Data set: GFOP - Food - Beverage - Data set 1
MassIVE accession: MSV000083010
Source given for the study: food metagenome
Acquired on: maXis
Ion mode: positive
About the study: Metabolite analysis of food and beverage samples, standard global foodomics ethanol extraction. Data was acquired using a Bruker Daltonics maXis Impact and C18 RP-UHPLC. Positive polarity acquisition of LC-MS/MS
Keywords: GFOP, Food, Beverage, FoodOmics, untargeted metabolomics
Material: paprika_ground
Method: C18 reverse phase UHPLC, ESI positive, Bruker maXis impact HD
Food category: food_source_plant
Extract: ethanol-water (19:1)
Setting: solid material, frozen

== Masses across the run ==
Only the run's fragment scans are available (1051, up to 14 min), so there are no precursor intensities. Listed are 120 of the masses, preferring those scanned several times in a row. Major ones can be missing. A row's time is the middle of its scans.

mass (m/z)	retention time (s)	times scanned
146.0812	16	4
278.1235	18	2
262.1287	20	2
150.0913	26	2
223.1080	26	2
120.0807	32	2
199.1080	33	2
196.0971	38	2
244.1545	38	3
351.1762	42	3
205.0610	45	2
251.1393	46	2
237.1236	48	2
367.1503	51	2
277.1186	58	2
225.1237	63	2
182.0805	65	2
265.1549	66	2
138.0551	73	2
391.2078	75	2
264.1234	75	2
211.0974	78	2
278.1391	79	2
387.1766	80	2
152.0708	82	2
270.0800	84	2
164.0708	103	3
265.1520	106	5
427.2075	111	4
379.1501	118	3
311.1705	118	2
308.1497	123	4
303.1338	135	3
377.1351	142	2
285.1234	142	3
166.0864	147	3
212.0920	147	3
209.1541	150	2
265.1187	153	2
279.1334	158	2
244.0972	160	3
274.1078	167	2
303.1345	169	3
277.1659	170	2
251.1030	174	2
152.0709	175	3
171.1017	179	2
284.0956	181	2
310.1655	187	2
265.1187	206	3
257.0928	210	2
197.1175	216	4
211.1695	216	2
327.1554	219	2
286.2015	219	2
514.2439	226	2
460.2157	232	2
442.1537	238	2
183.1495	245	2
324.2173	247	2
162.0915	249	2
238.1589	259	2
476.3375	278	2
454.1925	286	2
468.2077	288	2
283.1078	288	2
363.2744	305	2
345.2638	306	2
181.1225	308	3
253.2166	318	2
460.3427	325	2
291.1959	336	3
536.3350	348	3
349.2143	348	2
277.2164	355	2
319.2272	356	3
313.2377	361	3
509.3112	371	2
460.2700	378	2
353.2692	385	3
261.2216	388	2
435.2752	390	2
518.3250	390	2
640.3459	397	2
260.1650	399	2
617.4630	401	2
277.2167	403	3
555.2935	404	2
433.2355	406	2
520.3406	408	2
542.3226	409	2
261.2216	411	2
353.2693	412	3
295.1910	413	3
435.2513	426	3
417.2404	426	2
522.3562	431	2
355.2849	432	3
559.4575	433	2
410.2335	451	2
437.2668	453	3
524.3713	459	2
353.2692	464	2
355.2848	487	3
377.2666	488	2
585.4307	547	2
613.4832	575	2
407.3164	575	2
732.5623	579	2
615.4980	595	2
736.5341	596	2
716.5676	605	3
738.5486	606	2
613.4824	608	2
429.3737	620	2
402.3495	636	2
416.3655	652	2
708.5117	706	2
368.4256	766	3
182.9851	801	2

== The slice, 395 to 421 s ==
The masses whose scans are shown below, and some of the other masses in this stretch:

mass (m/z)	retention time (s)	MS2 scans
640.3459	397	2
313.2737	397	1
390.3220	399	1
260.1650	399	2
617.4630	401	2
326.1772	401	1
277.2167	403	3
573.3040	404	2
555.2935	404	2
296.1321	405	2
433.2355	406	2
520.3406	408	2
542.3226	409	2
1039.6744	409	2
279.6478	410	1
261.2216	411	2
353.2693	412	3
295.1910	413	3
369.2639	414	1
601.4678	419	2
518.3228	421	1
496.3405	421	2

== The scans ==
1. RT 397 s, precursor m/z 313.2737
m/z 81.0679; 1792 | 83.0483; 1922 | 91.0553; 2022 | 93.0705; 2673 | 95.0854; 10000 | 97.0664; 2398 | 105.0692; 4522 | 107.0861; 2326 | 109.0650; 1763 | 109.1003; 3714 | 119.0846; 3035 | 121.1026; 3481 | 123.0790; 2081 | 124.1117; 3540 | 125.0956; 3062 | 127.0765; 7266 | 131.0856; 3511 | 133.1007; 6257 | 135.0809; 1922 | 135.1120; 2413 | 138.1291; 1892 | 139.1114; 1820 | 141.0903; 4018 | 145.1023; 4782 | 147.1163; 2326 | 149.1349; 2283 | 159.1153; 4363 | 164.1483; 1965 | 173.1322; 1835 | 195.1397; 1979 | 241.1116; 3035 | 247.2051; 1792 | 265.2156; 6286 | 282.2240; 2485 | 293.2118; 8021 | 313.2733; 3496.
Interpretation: Tentative composition C19H37O3+.

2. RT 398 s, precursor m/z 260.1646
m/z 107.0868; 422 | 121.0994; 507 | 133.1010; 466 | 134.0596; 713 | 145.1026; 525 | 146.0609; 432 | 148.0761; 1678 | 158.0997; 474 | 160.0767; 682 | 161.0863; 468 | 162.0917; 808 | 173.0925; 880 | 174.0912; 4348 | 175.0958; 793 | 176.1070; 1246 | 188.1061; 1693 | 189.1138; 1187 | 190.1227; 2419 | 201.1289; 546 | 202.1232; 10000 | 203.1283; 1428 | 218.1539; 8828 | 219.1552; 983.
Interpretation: Mass differences fit C2H2O to 218.1539. C16H22NO2+; most likely C16H21NO2 as [M+H]+. No structure assigned.

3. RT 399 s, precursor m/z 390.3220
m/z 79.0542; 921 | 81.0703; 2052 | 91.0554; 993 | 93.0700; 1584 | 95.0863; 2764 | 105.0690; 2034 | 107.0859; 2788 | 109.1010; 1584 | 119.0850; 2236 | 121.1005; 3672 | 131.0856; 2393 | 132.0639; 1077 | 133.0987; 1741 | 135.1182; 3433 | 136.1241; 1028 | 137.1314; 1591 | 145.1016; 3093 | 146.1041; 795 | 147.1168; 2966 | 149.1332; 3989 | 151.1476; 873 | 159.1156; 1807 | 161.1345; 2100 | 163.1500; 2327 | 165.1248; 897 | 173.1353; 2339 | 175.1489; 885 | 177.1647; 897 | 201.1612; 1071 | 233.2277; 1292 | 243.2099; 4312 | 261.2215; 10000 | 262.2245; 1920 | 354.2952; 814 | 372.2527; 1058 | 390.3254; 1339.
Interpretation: Low-mass fragments fit 147.1168 C11H15+, 145.1016 C11H13+, 131.0856 C10H11+, 119.0850 C9H11+, 107.0859 C8H11+.

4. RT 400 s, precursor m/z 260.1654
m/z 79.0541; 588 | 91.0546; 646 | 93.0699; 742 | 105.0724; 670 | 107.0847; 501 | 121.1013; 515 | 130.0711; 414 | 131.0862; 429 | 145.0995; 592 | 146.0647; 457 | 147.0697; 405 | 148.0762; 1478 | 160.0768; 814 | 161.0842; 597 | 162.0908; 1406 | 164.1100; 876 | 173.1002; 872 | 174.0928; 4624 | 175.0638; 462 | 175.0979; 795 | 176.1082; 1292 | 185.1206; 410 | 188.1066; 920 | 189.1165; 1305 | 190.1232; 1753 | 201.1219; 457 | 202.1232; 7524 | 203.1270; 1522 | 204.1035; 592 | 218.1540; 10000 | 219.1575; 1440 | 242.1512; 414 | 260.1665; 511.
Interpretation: Mass differences fit C2H2O to 218.1540. C16H22NO2+; most likely C16H21NO2 as [M+H]+. No structure assigned.

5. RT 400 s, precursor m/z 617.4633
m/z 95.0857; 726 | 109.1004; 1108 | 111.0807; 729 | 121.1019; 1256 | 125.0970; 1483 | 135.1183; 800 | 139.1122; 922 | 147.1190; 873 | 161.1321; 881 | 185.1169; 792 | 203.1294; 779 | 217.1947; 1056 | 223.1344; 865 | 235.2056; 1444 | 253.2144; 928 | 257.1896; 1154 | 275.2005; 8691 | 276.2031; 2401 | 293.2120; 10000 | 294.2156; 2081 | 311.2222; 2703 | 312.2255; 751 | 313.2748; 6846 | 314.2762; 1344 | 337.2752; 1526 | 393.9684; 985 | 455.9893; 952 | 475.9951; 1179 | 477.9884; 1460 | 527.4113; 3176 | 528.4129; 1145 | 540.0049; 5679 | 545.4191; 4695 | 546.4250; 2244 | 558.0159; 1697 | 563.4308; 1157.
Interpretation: Mass differences fit 3 H2O to 563.4308. Low-mass fragments fit 161.1321 C12H17+, 139.1122 C9H15O+, 111.0807 C7H11O+, 95.0857 C7H11+.

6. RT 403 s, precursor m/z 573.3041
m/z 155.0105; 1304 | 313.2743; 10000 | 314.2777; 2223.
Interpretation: Likely the lipid LPI 16:0 (C25H49O12P, [M+H]+).

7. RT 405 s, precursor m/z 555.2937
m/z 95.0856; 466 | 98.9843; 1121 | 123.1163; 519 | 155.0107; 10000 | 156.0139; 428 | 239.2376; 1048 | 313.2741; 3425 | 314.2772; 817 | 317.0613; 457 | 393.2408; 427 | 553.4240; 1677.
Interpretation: Likely the lipid LPI 16:0 (C25H49O12P, [M+H-H2O]+).

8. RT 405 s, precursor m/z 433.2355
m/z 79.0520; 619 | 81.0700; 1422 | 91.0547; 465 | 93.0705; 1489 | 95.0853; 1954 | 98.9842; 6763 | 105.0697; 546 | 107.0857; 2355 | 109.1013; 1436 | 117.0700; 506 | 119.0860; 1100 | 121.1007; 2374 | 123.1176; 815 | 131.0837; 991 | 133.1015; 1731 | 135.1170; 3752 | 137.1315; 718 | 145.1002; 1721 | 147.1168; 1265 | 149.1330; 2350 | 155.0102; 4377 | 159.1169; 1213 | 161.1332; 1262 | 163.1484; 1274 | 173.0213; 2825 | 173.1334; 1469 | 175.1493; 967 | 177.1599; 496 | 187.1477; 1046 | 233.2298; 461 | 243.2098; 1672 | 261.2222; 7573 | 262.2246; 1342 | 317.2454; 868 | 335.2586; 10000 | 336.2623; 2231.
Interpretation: Mass differences fit H3PO4 to 335.2586. C21H38O7P+; most likely C21H37O7P as [M+H]+. No structure assigned. Class: Glycerophospholipids.

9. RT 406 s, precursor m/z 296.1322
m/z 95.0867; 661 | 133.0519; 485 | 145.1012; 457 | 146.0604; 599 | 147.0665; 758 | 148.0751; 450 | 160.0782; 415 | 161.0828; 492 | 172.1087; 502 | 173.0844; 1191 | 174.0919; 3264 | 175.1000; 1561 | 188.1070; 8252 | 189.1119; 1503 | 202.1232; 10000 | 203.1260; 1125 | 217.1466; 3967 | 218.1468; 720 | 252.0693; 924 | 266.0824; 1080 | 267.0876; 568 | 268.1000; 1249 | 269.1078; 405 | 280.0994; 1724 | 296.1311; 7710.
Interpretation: Mass differences fit C2H4 to 268.1000. Ranked ion formulas (unconfirmed): C15H22NO3S+, score 0.35.

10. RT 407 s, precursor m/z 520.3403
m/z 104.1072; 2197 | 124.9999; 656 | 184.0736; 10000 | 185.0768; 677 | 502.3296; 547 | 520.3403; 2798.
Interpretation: Level 3: LPC 18:2 | C26H50NO7P | [M+H]+.

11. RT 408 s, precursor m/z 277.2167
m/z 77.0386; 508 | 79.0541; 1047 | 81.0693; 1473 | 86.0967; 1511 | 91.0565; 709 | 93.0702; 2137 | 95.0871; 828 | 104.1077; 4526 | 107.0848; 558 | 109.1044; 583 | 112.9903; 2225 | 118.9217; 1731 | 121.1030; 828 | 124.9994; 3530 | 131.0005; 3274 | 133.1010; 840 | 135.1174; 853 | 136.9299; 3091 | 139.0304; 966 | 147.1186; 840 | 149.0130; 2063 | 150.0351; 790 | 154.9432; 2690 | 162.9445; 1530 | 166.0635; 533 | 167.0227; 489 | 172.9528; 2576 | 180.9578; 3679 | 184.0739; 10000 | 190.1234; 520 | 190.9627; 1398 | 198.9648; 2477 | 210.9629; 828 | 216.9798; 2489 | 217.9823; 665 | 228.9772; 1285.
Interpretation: Low-mass fragments fit 135.1174 C10H15+, 133.1010 C10H13+, 93.0702 C7H9+, 86.0967 C5H12N+, 79.0541 C6H7+.

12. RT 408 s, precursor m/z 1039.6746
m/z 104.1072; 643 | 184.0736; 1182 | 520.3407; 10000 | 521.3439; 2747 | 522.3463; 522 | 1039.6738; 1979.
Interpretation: Elutes with scan 10, and the two masses fit one molecule, C26H50NO7P, as [M+H]+ there and [2M+H]+ here. That would make the ion C52H101N2O14P2+.

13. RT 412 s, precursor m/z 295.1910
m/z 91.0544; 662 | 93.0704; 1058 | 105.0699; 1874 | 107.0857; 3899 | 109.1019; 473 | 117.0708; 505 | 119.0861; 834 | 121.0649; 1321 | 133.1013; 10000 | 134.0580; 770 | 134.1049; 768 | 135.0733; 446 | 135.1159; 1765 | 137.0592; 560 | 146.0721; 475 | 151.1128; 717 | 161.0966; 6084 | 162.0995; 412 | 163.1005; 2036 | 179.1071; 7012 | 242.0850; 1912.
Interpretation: C17H27O4+; most likely C17H26O4 as [M+H]+. No structure assigned.

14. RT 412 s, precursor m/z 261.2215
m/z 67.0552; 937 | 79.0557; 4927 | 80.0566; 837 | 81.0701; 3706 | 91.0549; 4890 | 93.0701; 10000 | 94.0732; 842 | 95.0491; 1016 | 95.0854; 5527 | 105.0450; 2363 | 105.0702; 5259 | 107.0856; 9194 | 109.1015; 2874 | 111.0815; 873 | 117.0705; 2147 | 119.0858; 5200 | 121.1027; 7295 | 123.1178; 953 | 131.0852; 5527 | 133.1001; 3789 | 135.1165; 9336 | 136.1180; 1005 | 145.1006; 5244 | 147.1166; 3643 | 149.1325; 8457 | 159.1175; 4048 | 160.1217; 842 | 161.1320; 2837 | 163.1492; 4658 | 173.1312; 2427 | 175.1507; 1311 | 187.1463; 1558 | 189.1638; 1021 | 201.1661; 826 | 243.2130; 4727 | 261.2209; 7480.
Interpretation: Ion formula C18H29O+; adduct and structure open. May be an in-source fragment.

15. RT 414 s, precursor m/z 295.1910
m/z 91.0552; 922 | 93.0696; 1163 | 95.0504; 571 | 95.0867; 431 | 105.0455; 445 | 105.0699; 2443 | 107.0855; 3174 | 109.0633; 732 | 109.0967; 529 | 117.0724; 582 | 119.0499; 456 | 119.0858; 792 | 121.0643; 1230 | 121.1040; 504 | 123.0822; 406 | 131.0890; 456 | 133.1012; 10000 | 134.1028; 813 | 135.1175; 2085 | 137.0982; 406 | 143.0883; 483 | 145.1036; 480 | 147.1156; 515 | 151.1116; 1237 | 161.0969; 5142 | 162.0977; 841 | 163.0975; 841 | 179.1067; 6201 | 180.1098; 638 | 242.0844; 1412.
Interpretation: C17H27O4+; most likely C17H26O4 as [M+H]+. No structure assigned.

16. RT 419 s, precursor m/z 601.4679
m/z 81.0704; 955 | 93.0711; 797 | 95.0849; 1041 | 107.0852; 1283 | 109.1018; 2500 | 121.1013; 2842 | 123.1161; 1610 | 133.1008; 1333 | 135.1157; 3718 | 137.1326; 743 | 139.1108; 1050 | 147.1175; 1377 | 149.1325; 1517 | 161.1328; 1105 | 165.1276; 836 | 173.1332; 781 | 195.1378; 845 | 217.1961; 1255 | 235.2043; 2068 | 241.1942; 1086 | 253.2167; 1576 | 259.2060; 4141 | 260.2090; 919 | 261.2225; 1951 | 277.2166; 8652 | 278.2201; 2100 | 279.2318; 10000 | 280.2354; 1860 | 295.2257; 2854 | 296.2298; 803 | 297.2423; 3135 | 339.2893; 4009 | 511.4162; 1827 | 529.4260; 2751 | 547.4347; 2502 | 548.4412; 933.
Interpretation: Mass differences fit 3 H2O to 547.4347. C34H65O8+; most likely C34H64O8 as [M+H]+. No structure assigned.

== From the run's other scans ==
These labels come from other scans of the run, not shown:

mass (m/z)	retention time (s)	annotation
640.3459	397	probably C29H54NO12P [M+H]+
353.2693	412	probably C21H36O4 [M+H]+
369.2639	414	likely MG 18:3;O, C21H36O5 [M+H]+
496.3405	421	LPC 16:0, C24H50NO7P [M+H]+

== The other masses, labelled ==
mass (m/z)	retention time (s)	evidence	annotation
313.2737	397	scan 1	tentatively C19H37O3+
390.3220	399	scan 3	unlabelled
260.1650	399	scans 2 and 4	probably C16H21NO2 [M+H]+
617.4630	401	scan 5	unlabelled
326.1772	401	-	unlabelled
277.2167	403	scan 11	unlabelled
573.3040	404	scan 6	likely LPI 16:0, C25H49O12P [M+H]+
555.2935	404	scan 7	likely LPI 16:0, C25H49O12P [M+H-H2O]+
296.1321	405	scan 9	unlabelled
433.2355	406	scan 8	probably C21H37O7P [M+H]+
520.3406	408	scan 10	LPC 18:2, C26H50NO7P [M+H]+
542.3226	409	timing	probably [M+Na]+ of the molecule that gives 520.3406 (LPC 18:2)
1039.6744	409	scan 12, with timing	probably [2M+H]+ of the molecule that gives 520.3406 (LPC 18:2)
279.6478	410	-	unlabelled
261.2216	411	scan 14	C18H29O+
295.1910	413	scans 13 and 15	probably C17H26O4 [M+H]+
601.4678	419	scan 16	probably C34H64O8 [M+H]+
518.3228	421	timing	probably [M+Na]+ of the molecule that gives 496.3405 (LPC 16:0)

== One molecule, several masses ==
- At 408 s, 3 masses probably come from one molecule, LPC 18:2 (C26H50NO7P): 520.3406 [M+H]+, 542.3226 [M+Na]+ and 1039.6744 [2M+H]+.
- At 421 s, 2 masses probably come from one molecule, LPC 16:0 (C24H50NO7P): 496.3405 [M+H]+ and 518.3228 [M+Na]+.